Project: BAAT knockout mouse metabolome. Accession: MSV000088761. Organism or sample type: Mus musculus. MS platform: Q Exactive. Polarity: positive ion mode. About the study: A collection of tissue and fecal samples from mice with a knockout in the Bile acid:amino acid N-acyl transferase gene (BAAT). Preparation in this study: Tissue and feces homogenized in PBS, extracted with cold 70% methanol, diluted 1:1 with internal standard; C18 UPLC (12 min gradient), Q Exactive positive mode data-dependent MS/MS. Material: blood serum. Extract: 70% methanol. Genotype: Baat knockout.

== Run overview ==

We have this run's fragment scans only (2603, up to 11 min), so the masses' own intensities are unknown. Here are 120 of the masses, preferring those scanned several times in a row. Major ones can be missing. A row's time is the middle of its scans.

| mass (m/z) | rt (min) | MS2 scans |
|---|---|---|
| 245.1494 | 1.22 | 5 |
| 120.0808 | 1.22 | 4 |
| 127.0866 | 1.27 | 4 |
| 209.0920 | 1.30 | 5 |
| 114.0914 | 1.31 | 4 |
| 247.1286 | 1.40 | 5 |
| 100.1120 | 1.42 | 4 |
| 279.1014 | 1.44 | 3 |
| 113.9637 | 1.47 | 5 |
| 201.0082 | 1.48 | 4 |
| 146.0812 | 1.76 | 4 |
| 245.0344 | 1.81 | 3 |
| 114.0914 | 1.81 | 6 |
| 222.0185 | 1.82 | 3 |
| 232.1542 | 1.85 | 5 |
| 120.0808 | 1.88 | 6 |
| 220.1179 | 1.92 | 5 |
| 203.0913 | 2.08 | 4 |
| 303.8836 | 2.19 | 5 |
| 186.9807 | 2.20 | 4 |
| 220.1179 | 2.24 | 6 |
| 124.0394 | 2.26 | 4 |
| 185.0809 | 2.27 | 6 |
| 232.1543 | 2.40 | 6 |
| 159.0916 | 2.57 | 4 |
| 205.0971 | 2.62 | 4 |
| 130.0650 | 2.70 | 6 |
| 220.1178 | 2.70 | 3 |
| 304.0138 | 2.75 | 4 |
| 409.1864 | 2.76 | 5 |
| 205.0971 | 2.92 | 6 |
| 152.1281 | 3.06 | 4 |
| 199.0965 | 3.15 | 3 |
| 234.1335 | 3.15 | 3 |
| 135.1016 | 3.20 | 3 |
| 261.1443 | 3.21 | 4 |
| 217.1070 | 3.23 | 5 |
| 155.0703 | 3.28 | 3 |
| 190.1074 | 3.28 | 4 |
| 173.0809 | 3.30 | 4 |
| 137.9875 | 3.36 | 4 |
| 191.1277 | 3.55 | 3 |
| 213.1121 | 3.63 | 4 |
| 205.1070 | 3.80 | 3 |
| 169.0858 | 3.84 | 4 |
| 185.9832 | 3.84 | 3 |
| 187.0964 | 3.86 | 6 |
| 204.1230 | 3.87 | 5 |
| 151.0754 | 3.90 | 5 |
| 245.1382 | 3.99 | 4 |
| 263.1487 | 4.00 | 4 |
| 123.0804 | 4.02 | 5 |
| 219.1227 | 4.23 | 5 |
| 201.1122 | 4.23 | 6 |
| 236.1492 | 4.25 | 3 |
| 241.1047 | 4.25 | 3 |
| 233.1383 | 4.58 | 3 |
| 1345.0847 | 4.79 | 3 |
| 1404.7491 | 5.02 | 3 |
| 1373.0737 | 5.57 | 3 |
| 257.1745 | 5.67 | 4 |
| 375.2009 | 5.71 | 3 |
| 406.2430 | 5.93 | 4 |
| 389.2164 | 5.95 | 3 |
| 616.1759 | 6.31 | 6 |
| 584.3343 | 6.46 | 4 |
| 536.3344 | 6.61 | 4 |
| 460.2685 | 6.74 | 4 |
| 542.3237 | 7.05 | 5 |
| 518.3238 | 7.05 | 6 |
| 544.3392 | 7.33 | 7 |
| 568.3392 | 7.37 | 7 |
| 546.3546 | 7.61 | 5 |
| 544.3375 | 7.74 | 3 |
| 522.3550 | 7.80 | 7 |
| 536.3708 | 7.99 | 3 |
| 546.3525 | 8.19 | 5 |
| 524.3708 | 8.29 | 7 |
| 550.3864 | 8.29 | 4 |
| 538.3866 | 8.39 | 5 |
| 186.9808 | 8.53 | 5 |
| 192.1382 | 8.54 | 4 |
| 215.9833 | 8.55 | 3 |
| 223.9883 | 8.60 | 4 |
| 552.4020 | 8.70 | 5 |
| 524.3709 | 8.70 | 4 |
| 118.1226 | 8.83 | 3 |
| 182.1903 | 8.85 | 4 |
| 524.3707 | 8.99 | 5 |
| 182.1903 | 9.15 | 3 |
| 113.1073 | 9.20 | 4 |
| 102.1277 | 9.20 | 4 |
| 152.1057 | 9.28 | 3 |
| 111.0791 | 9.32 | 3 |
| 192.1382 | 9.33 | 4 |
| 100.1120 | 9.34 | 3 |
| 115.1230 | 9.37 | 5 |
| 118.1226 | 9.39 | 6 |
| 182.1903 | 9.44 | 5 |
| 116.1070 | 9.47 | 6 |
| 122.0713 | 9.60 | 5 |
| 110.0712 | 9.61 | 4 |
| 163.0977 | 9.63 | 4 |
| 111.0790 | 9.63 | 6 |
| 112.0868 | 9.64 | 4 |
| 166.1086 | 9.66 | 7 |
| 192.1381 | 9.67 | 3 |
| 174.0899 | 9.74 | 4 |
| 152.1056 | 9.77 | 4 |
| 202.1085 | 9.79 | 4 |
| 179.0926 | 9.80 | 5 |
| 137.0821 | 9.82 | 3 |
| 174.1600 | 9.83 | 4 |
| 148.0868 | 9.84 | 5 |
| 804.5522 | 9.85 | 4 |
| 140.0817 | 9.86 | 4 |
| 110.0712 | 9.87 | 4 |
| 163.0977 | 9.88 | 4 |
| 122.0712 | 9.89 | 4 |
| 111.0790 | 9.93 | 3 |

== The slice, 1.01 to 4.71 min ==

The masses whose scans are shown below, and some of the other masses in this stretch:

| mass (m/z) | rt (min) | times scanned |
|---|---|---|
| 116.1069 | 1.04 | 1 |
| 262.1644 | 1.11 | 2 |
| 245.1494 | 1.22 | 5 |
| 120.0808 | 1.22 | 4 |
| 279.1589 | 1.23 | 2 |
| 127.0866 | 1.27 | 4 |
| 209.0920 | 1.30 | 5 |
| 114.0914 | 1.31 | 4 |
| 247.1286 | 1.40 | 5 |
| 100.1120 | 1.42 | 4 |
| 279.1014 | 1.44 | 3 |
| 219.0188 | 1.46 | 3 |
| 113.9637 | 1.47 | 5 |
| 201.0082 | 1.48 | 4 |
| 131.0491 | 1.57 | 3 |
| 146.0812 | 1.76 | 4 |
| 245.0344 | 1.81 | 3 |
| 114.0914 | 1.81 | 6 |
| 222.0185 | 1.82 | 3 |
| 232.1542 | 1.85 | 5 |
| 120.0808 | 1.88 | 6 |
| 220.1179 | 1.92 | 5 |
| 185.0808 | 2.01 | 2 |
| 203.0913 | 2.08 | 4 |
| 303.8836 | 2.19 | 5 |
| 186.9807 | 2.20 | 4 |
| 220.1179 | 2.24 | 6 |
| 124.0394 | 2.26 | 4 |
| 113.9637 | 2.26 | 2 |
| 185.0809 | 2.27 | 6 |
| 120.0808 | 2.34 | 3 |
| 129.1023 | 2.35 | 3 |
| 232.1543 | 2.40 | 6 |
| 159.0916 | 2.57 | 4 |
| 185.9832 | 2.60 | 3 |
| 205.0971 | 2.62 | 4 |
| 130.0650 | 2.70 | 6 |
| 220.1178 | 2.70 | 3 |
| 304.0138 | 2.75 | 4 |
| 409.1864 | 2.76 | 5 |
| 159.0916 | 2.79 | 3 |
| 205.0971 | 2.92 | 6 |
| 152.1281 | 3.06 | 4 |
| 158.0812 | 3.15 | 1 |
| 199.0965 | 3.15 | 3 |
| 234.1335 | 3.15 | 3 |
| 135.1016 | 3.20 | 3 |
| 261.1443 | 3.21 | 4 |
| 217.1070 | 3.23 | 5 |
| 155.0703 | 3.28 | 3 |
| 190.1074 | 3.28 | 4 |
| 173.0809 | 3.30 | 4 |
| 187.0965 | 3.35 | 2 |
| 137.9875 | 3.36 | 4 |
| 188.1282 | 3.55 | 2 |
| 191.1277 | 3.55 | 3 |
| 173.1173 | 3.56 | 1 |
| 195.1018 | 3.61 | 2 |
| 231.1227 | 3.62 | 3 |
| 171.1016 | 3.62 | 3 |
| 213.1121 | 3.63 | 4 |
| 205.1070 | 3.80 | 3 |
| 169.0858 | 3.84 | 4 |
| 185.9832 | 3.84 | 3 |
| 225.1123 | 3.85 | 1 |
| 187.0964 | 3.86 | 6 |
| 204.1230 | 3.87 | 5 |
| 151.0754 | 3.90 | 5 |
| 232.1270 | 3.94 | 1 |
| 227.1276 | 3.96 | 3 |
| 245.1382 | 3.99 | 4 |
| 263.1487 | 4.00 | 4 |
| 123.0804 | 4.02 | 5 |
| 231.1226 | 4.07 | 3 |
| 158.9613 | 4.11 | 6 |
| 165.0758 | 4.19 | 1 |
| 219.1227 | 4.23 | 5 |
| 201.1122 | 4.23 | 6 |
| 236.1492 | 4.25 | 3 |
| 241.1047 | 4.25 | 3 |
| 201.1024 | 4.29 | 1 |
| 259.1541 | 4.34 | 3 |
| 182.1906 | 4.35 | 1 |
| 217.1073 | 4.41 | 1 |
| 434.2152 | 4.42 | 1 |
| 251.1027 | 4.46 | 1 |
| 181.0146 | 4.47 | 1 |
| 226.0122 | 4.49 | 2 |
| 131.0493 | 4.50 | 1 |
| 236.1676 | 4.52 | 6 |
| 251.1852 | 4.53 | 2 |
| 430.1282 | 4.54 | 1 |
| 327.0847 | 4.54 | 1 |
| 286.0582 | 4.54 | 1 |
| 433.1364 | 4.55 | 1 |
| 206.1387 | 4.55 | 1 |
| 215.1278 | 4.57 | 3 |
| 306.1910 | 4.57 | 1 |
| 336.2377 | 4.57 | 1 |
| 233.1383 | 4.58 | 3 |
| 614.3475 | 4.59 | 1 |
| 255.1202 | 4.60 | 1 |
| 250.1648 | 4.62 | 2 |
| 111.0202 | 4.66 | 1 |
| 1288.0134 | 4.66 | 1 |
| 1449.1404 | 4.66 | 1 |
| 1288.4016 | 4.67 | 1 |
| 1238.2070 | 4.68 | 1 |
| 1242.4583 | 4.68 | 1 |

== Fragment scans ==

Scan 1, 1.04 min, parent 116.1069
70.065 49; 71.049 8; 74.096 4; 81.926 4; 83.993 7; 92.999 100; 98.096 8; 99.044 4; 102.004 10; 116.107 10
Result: The ion is C6H14NO+. Much of the strong signal is not assigned to this ion.

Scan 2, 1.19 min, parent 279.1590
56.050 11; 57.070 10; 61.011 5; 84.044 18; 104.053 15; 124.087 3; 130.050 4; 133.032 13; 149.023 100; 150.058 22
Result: Likely Dibutyl phthalate, CCCCOC(=O)c1ccccc1C(=O)OCCCC or a close isomer (C16H22O4, [M+H]+). Class: Benzene and substituted derivatives.
Peak formulas, by exact mass: 149.023 C8H5O3+; 57.070 C4H9+

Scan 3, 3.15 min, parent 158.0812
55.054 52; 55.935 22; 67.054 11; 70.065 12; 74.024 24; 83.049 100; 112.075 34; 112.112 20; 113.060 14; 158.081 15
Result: C7H12NO3+; most likely C7H11NO3 as [M+H]+. No structure assigned.
Peak formulas, by exact mass: 158.081 C7H12NO3+ precursor; 113.060 C6H9O2+ (CH3NO lost); 112.075 C6H10NO+ (CH2O2 lost); 83.049 C5H7O+ (C2H5NO2 lost); 74.024 C2H4NO2+ (C5H8O lost); 70.065 C4H8N+ (C3H4O3 lost); 67.054 C5H7+ (C2H5NO3 lost); 55.054 C4H7+
Structure candidates for C7H11NO3 [M+H]+, most likely first: CC(C)=CC(=O)NCC(=O)O, p=0.06; Tiglylglycine, CC=C(C)C(=O)NCC(=O)O, p=0.04; not listed, p=0.90

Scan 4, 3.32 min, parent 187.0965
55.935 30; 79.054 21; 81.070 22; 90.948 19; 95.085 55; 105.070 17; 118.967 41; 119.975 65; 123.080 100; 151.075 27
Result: C9H15O4+; most likely C9H14O4 as [M+H]+. No structure assigned.
Peak formulas, by exact mass: 151.075 C9H11O2+ (2 H2O lost); 123.080 C8H11O+ (CH2O2 + H2O lost); 105.070 C8H9+; 95.085 C7H11+ (C2H4O4 lost); 81.070 C6H9+; 79.054 C6H7+

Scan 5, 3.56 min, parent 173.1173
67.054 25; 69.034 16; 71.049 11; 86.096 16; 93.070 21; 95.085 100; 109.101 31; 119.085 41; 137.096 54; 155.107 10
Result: Precursor loses 2 H2O to 137.096, 3 H2O to 119.085, CH2O2 + H2O to 109.101. By mass alone: 155.107 C9H15O2+, 109.101 C8H13+, 95.085 C7H11+, 71.049 C4H7O+, 69.034 C4H5O+, 67.054 C5H7+.

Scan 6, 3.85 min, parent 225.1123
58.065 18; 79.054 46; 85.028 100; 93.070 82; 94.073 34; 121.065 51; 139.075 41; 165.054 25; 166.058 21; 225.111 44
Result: C12H17O4+; most likely C12H16O4 as [M+H]+. No structure assigned.
Peak formulas, by exact mass: 225.111 C12H17O4+ precursor; 165.054 C9H9O3+ (C3H8O lost); 139.075 C8H11O2+ (C4H6O2 lost); 121.065 C8H9O+; 93.070 C7H9+; 85.028 C4H5O2+; 79.054 C6H7+

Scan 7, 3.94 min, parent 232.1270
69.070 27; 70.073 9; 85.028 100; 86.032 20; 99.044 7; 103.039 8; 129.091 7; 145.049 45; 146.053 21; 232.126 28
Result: Unknown.

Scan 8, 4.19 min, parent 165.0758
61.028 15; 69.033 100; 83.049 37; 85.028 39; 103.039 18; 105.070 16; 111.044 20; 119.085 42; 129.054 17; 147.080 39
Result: Precursor loses 2 H2O to 129.054, 3 H2O to 111.044. By mass alone: 103.039 C4H7O3+, 61.028 C2H5O2+.

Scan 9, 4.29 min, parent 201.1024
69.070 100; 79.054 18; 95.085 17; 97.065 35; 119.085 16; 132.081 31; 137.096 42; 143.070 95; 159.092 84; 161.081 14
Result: The ion is C12H13N2O+. A better scan would help confirm this.
Peak formulas, by exact mass: 159.092 C10H11N2+ (C2H2O lost); 132.081 C9H10N+ (C3H3NO lost); 119.085 C9H11+ (C3H2N2O lost); 97.065 C6H9O+; 79.054 C6H7+; 69.070 C5H9+

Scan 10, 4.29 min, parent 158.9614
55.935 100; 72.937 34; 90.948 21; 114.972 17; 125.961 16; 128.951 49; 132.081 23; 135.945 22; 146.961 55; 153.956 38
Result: Likely salt cluster ion.

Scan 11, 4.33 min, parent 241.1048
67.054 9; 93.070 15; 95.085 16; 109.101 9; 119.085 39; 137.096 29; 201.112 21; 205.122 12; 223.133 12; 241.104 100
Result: C10H18NaO5+; most likely C10H18O5 as [M+Na]+. No structure assigned. This ion alone may not settle the call.
Peak formulas, by exact mass: 241.104 C10H18NaO5+ precursor; 201.112 C10H17O4+ (HNaO lost); 137.096 C9H13O+; 119.085 C9H11+; 109.101 C8H13+; 95.085 C7H11+; 93.070 C7H9+; 67.054 C5H7+

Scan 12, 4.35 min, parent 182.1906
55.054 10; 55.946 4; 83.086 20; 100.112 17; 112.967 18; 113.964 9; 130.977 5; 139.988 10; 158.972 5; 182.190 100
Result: The ion is C12H24N+.

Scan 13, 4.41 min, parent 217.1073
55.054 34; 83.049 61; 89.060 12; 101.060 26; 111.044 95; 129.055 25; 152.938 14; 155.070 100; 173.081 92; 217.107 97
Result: [M+H]+ of C10H16O5; best candidate, uncertain: Lactone G (AA-DEG), O=C1CCCCC(=O)OCCOCCO1.
Peak formulas, by exact mass: 217.107 C10H17O5+ precursor; 173.081 C8H13O4+ (C2H4O lost); 155.070 C8H11O3+ (C2H6O2 lost); 129.055 C6H9O3+ (C4H8O2 lost); 111.044 C6H7O2+; 101.060 C5H9O2+; 89.060 C4H9O2+; 83.049 C5H7O+; 55.054 C4H7+
Structure candidates for C10H16O5 [M+H]+, most likely first: Lactone G (AA-DEG), O=C1CCCCC(=O)OCCOCCO1, p=0.61; not listed, p=0.39

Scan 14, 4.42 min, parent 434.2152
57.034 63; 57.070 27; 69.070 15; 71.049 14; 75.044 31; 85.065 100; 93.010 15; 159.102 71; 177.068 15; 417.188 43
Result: Precursor loses NH3 to 417.188. By mass alone: 159.102 C8H15O3+, 85.065 C5H9O+, 75.044 C3H7O2+, 71.049 C4H7O+, 69.070 C5H9+, 57.070 C4H9+, 57.034 C3H5O+. Ranked ion formulas (unconfirmed): C21H33NNaO7+ 0.13.

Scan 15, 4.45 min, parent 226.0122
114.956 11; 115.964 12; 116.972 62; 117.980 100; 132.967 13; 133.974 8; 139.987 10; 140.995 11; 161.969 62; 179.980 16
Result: Likely inorganic or metal-containing ion.

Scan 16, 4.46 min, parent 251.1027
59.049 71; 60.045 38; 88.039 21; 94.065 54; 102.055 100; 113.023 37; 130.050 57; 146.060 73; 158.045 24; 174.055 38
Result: Tentatively methyl 4-(2-aminophenyl)-2-formamido-4-oxobutanoate, COC(=O)C(CC(=O)c1ccccc1N)NC=O or a related isomer (C12H14N2O4, [M+H]+). Class: Carboxylic acids and derivatives.
Peak formulas, by exact mass: 174.055 C10H8NO2+ (C2H7NO2 lost); 158.045 C6H8NO4+ (C6H7N lost); 146.060 C9H8NO+; 130.050 C5H8NO3+; 113.023 C5H5O3+; 102.055 C4H8NO2+; 94.065 C6H8N+; 88.039 C3H6NO2+; 60.045 C2H6NO+; 59.049 C3H7O+
Structure candidates for C12H14N2O4 [M+H]+, most likely first: methyl 4-(2-aminophenyl)-2-formamido-4-oxobutanoate, COC(=O)C(CC(=O)c1ccccc1N)NC=O, p=0.34; not listed, p=0.66

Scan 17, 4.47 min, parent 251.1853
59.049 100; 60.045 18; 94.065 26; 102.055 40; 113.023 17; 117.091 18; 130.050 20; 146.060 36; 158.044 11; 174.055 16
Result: The ion is C12H27O5+. A better scan would help confirm this. Much of the strong signal is not assigned to this ion.

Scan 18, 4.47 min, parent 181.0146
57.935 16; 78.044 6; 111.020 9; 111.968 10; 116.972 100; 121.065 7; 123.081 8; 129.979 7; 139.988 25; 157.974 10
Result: Likely inorganic or metal-containing ion.

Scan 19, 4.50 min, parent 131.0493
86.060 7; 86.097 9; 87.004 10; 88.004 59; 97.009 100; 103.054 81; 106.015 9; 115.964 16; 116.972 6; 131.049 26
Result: [M+H-H2O]+ of C9H8O2; best candidate, uncertain: Cinnamic acid, O=C(O)C=Cc1ccccc1. Much of the strong signal is not assigned to this ion.

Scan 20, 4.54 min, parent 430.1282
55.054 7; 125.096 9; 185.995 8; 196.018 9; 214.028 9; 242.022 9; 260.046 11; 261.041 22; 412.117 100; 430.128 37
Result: Precursor loses H2O to 412.117. By mass alone: 125.096 C8H13O+, 55.054 C4H7+. Ranked ion formulas (unconfirmed): C17H24N3O8S+ 0.21.

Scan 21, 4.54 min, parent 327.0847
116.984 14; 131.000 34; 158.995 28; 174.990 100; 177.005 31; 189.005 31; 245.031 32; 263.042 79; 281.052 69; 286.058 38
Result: Likely nickel adduct ion: NiC13H21N2O4+.

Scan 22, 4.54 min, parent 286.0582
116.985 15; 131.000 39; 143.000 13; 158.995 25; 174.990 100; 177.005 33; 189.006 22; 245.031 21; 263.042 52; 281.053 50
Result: Likely nickel adduct ion: NiC11H18NO4+.

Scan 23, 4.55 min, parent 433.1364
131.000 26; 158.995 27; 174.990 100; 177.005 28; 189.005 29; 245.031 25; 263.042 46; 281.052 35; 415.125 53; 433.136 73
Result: C22H22N2NaO6+; most likely C11H11NO3 as [2M+Na]+. No structure assigned. This ion alone may not settle the call.
Peak formulas, by exact mass: 433.136 C22H22N2NaO6+ precursor; 415.125 C22H20N2NaO5+ (H2O lost); 281.052 C13H10N2NaO4+; 263.042 C13H8N2NaO3+

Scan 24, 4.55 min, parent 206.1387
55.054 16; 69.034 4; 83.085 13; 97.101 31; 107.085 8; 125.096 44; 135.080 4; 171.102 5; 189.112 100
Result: [M+NH4]+ of C9H16O4, probably Azelaic acid, O=C(O)CCCCCCCC(=O)O. Class: Fatty Acyls.
Peak formulas, by exact mass: 189.112 C9H17O4+ (NH3 lost); 171.102 C9H15O3+ (H2O + NH3 lost); 125.096 C8H13O+; 107.085 C8H11+; 97.101 C7H13+; 83.085 C6H11+; 69.034 C4H5O+; 55.054 C4H7+
Structure candidates for C9H16O4 [M+NH4]+, most likely first: Azelaic acid, O=C(O)CCCCCCCC(=O)O, p=0.88; not listed, p=0.12

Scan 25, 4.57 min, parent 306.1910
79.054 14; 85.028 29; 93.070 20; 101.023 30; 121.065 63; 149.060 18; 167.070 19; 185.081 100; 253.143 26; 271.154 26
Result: C14H28NO6+; most likely C14H24O6 as [M+NH4]+. No structure assigned.
Peak formulas, by exact mass: 271.154 C14H23O5+ (H2O + NH3 lost); 253.143 C14H21O4+ (2 H2O + NH3 lost); 167.070 C9H11O3+; 149.060 C9H9O2+; 121.065 C8H9O+; 101.023 C4H5O3+; 93.070 C7H9+; 85.028 C4H5O2+; 79.054 C6H7+

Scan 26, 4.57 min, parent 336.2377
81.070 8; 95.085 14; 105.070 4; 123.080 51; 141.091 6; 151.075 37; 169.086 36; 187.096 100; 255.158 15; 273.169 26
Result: C16H34NO6+; most likely C16H30O6 as [M+NH4]+. No structure assigned.
Peak formulas, by exact mass: 273.169 C14H25O5+; 255.158 C14H23O4+; 169.086 C9H13O3+; 151.075 C9H11O2+; 141.091 C8H13O2+; 123.080 C8H11O+; 95.085 C7H11+; 81.070 C6H9+

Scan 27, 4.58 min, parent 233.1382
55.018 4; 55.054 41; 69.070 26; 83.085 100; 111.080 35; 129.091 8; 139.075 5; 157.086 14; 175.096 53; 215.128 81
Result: Tentatively 8-(3-hydroxypropoxy)-8-oxooctanoic acid, O=C(O)CCCCCCC(=O)OCCCO or a related isomer (C11H20O5, [M+H]+).
Peak formulas, by exact mass: 215.128 C11H19O4+ (H2O lost); 175.096 C8H15O4+ (C3H6O lost); 157.086 C8H13O3+ (C3H8O2 lost); 139.075 C8H11O2+; 129.091 C7H13O2+; 111.080 C7H11O+; 83.085 C6H11+; 69.070 C5H9+; 55.054 C4H7+; 55.018 C3H3O+
Structure candidates for C11H20O5 [M+H]+, most likely first: 8-(3-hydroxypropoxy)-8-oxooctanoic acid, O=C(O)CCCCCCC(=O)OCCCO, p=0.38; CC(O)COC(=O)CCCCCCC(=O)O (in silico), p=0.04; not listed, p=0.58

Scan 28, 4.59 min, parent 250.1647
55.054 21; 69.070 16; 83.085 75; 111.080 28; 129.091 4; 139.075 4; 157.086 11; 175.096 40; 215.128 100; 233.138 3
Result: Comes out with scan 27, and together they fit one molecule, C11H20O5, as [M+H]+ there and [M+NH4]+ here. [M+NH4]+ of C11H20O5; best candidate, uncertain: 8-(3-hydroxypropoxy)-8-oxooctanoic acid, O=C(O)CCCCCCC(=O)OCCCO.
Peak formulas, by exact mass: 215.128 C11H19O4+ (H2O + NH3 lost); 175.096 C8H15O4+ (C3H9NO lost); 157.086 C8H13O3+; 129.091 C7H13O2+; 111.080 C7H11O+; 83.085 C6H11+; 69.070 C5H9+; 55.054 C4H7+
Structure candidates for C11H20O5 [M+NH4]+, most likely first: 8-(3-hydroxypropoxy)-8-oxooctanoic acid, O=C(O)CCCCCCC(=O)OCCCO, p=0.53; CC(O)COC(=O)CCCCCCC(=O)O (in silico), p=0.07; not listed, p=0.40

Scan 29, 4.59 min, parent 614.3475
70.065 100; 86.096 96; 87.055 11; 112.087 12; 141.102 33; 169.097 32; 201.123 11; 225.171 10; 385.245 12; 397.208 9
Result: By mass alone: 169.097 C8H13N2O2+, 141.102 C7H13N2O+, 112.087 C5H10N3+, 87.055 C3H7N2O+, 86.096 C5H12N+, 70.065 C4H8N+. Possible markers: 86.096 (leucine or isoleucine immonium), 70.065 (proline immonium).

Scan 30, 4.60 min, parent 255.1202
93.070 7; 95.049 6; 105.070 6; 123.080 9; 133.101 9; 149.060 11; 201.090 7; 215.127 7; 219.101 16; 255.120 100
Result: Appears at about the same time as scan 27, and together they fit one molecule, C11H20O5, as [M+H]+ there and [M+Na]+ here. The ion is then C11H20NaO5+.
Peak formulas, by exact mass: 255.120 C11H20NaO5+ precursor; 215.127 C11H19O4+ (HNaO lost); 149.060 C9H9O2+; 133.101 C10H13+; 123.080 C8H11O+; 105.070 C8H9+; 95.049 C6H7O+; 93.070 C7H9+

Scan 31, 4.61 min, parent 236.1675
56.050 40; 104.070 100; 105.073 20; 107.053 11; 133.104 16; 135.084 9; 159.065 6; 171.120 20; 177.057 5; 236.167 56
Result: Ranked ion formulas (unconfirmed): C11H26NO2S+ 0.81. If right, neutral C11H25NO2S, [M+H]+. Assuming C11H26NO2S+: fragment formulas: 171.120 C10H19S+, 135.084 C6H15OS+, 133.104 C7H17S+, 107.053 C4H11OS+, 104.070 C4H10NO2+, 56.050 C3H6N+.

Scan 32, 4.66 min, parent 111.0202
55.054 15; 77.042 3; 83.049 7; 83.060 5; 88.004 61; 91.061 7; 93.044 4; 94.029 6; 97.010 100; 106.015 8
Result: No confident match or formula.

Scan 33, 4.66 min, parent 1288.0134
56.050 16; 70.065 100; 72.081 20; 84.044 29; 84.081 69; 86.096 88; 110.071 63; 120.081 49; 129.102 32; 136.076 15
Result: By mass alone: 136.076 C8H10NO+, 129.102 C6H13N2O+, 120.081 C8H10N+, 110.071 C5H8N3+, 86.096 C5H12N+, 84.081 C5H10N+, 84.044 C4H6NO+, 72.081 C4H10N+, 70.065 C4H8N+, 56.050 C3H6N+. Possible markers: 120.081 (phenylalanine immonium), 110.071 (histidine immonium), 86.096 (leucine or isoleucine immonium).

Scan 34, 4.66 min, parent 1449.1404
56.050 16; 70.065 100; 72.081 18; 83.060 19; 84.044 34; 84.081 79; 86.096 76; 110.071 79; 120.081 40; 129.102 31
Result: By mass alone: 129.102 C6H13N2O+, 120.081 C8H10N+, 110.071 C5H8N3+, 86.096 C5H12N+, 84.081 C5H10N+, 84.044 C4H6NO+, 83.060 C4H7N2+, 72.081 C4H10N+, 70.065 C4H8N+, 56.050 C3H6N+. Possible markers: 120.081 (phenylalanine immonium), 110.071 (histidine immonium), 86.096 (leucine or isoleucine immonium).

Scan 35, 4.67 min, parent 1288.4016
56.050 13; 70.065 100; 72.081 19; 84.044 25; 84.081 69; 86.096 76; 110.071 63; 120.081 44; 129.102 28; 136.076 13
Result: By mass alone: 136.076 C8H10NO+, 129.102 C6H13N2O+, 120.081 C8H10N+, 110.071 C5H8N3+, 86.096 C5H12N+, 84.081 C5H10N+, 84.044 C4H6NO+, 72.081 C4H10N+, 70.065 C4H8N+, 56.050 C3H6N+. Possible markers: 120.081 (phenylalanine immonium), 110.071 (histidine immonium), 86.096 (leucine or isoleucine immonium).

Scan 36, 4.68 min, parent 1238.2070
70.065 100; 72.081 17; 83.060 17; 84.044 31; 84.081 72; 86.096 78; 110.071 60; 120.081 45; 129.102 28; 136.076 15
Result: By mass alone: 136.076 C8H10NO+, 129.102 C6H13N2O+, 120.081 C8H10N+, 110.071 C5H8N3+, 86.096 C5H12N+, 84.081 C5H10N+, 84.044 C4H6NO+, 83.060 C4H7N2+, 72.081 C4H10N+, 70.065 C4H8N+. Possible markers: 136.076 (tyrosine immonium), 120.081 (phenylalanine immonium), 110.071 (histidine immonium).

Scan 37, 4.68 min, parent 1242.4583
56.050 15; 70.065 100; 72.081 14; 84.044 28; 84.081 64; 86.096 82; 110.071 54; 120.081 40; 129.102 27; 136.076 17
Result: By mass alone: 136.076 C8H10NO+, 129.102 C6H13N2O+, 120.081 C8H10N+, 110.071 C5H8N3+, 86.096 C5H12N+, 84.081 C5H10N+, 84.044 C4H6NO+, 72.081 C4H10N+, 70.065 C4H8N+, 56.050 C3H6N+. Possible markers: 136.076 (tyrosine immonium), 120.081 (phenylalanine immonium), 110.071 (histidine immonium).

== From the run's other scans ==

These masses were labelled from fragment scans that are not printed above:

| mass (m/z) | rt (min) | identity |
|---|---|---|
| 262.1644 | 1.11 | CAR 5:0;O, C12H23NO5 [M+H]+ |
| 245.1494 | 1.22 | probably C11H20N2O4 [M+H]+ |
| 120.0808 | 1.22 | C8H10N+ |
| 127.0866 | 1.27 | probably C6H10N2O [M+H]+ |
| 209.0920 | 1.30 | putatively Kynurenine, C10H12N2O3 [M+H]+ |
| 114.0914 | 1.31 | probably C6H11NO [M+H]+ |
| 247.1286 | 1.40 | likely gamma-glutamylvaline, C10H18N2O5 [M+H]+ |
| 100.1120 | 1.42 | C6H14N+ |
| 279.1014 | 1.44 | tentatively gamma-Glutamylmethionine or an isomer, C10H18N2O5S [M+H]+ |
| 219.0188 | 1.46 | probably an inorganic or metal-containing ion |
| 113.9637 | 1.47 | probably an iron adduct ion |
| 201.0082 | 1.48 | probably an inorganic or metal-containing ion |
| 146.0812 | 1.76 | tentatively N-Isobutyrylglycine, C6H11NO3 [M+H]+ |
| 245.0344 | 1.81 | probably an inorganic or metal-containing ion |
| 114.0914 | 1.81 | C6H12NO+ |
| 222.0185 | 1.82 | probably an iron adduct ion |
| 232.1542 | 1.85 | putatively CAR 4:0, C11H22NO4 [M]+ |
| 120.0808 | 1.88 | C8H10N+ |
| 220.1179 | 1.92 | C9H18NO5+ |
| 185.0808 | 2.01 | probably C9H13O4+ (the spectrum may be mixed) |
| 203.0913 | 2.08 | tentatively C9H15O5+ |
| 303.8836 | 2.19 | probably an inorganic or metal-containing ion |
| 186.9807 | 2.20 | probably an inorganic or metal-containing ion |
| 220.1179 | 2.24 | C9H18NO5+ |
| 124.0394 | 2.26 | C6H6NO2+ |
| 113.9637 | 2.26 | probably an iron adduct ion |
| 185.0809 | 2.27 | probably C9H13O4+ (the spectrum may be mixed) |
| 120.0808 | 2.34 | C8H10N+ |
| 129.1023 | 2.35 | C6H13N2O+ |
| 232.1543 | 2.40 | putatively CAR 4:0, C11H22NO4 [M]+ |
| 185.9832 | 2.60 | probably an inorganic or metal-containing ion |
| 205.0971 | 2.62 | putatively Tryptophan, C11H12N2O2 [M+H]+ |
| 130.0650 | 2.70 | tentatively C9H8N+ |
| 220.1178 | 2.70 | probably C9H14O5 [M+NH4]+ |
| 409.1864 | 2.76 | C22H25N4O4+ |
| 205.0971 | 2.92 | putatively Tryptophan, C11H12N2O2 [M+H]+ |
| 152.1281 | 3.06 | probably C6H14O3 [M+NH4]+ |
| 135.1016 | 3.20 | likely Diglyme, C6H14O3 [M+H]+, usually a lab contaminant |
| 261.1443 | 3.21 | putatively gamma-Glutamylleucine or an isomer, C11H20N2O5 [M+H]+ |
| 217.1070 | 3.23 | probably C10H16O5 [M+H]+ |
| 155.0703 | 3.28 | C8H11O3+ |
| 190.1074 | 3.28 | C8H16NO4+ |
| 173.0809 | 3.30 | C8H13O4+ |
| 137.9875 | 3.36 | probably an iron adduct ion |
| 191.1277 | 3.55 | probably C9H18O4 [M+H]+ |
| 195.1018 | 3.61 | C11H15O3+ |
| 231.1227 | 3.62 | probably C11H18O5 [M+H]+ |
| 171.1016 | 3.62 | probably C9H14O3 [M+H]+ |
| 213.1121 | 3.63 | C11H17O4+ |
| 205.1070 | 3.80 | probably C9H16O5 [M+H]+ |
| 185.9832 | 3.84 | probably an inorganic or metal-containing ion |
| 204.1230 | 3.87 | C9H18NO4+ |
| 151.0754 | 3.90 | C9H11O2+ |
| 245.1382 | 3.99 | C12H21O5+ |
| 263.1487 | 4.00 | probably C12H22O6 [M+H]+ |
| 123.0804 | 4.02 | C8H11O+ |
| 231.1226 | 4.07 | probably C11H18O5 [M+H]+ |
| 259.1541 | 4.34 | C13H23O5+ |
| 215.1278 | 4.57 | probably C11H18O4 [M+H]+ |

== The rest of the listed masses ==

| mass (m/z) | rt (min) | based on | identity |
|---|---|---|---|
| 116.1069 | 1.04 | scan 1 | probably C6H14NO+ (the spectrum may be mixed) |
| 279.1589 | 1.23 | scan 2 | likely Dibutyl phthalate or an isomer, C16H22O4 [M+H]+, usually a lab contaminant |
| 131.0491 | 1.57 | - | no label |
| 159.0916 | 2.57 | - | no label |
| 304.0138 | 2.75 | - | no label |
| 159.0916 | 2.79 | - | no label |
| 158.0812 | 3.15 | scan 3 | probably C7H11NO3 [M+H]+ |
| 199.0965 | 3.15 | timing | probably [M+H-H2O]+ of the molecule that gives 217.1070 (C10H16O5) |
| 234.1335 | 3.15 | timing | probably [M+NH4]+ of the molecule that gives 217.1070 (C10H16O5) |
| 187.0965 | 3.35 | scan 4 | probably C9H14O4 [M+H]+ |
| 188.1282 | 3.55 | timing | probably [M+NH4]+ of the molecule that gives 171.1016 (C9H14O3) |
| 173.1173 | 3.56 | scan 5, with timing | probably [M+H-H2O]+ of the molecule that gives 191.1277 (C9H18O4) |
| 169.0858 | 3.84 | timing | probably [M+H-2H2O]+ of the molecule that gives 205.1070 (C9H16O5) |
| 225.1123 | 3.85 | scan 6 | probably C12H16O4 [M+H]+ |
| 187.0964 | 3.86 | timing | probably [M+H-H2O]+ of the molecule that gives 205.1070 (C9H16O5) |
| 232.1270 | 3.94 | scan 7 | no label |
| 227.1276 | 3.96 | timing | probably [M+H-2H2O]+ of the molecule that gives 263.1487 (C12H22O6) |
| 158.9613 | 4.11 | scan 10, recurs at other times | probably a salt cluster ion (perhaps background, or a peak's tail) |
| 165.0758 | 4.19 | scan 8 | no label |
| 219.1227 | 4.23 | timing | probably [M+H]+ of the molecule that gives 241.1047 (C10H18O5) |
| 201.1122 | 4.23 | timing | probably [M+H-H2O]+ of the molecule that gives 241.1047 (C10H18O5) |
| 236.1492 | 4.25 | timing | probably [M+NH4]+ of the molecule that gives 241.1047 (C10H18O5) |
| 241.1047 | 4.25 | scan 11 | probably C10H18O5 [M+Na]+ |
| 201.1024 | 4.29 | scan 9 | probably C12H13N2O+ |
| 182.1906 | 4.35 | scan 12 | probably C12H24N+ |
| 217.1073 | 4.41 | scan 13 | tentatively Lactone G (AA-DEG), C10H16O5 [M+H]+, usually a lab contaminant |
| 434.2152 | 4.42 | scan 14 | no label |
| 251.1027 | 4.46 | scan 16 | tentatively methyl 4-(2-aminophenyl)-2-formamido-4-oxobutanoate or an isomer, C12H14N2O4 [M+H]+ |
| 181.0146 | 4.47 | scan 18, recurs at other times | probably an inorganic or metal-containing ion (perhaps background, or a peak's tail) |
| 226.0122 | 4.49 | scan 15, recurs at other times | probably an inorganic or metal-containing ion (perhaps background, or a peak's tail) |
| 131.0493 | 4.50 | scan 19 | tentatively Cinnamic acid, C9H8O2 [M+H-H2O]+ (the spectrum may be mixed) |
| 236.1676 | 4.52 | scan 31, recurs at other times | no label (perhaps background, or a peak's tail) |
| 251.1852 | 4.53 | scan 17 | probably C12H27O5+ (the spectrum may be mixed) |
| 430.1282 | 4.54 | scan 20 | no label |
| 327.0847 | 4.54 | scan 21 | probably a nickel adduct ion |
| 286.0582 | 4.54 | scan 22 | probably a nickel adduct ion |
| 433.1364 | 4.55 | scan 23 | probably C11H11NO3 [2M+Na]+ |
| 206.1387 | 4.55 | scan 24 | likely Azelaic acid, C9H16O4 [M+NH4]+ |
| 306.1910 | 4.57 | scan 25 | probably C14H24O6 [M+NH4]+ |
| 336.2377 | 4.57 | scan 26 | probably C16H30O6 [M+NH4]+ |
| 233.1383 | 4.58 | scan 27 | tentatively 8-(3-hydroxypropoxy)-8-oxooctanoic acid or an isomer, C11H20O5 [M+H]+ |
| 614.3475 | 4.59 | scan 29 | no label |
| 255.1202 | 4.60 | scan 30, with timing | probably [M+Na]+ of the molecule that gives 233.1383 (tentatively 8-(3-hydroxypropoxy)-8-oxooctanoic acid or an isomer) |
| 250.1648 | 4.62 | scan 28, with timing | probably [M+NH4]+ of the molecule that gives 233.1383 (tentatively 8-(3-hydroxypropoxy)-8-oxooctanoic acid or an isomer) |
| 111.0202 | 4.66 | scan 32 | no label |
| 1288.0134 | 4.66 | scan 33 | no label |
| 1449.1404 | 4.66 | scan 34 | no label |
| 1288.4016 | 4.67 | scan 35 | no label |
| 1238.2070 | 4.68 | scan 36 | no label |
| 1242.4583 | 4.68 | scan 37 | no label |

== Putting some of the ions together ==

- At 3.23 min, 3 masses probably come from one molecule, C10H16O5: 217.1070 [M+H]+, 234.1335 [M+NH4]+ and 199.0965 [M+H-H2O]+.
- At 3.55 min, 2 masses probably come from one molecule, C9H18O4: 191.1277 [M+H]+ and 173.1173 [M+H-H2O]+.
- At 3.62 min, 2 masses probably come from one molecule, C9H14O3: 171.1016 [M+H]+ and 188.1282 [M+NH4]+.
- At 3.80 min, 3 masses probably come from one molecule, C9H16O5: 205.1070 [M+H]+, 187.0964 [M+H-H2O]+ and 169.0858 [M+H-2H2O]+.
- At 4.00 min, 2 masses probably come from one molecule, C12H22O6: 263.1487 [M+H]+ and 227.1276 [M+H-2H2O]+.
- At 4.25 min, 4 masses probably come from one molecule, C10H18O5: 241.1047 [M+Na]+, 219.1227 [M+H]+, 236.1492 [M+NH4]+ and 201.1122 [M+H-H2O]+.
- At 4.58 min, 3 masses probably come from one molecule, tentatively 8-(3-hydroxypropoxy)-8-oxooctanoic acid or an isomer (C11H20O5): 233.1383 [M+H]+, 255.1202 [M+Na]+ and 250.1648 [M+NH4]+.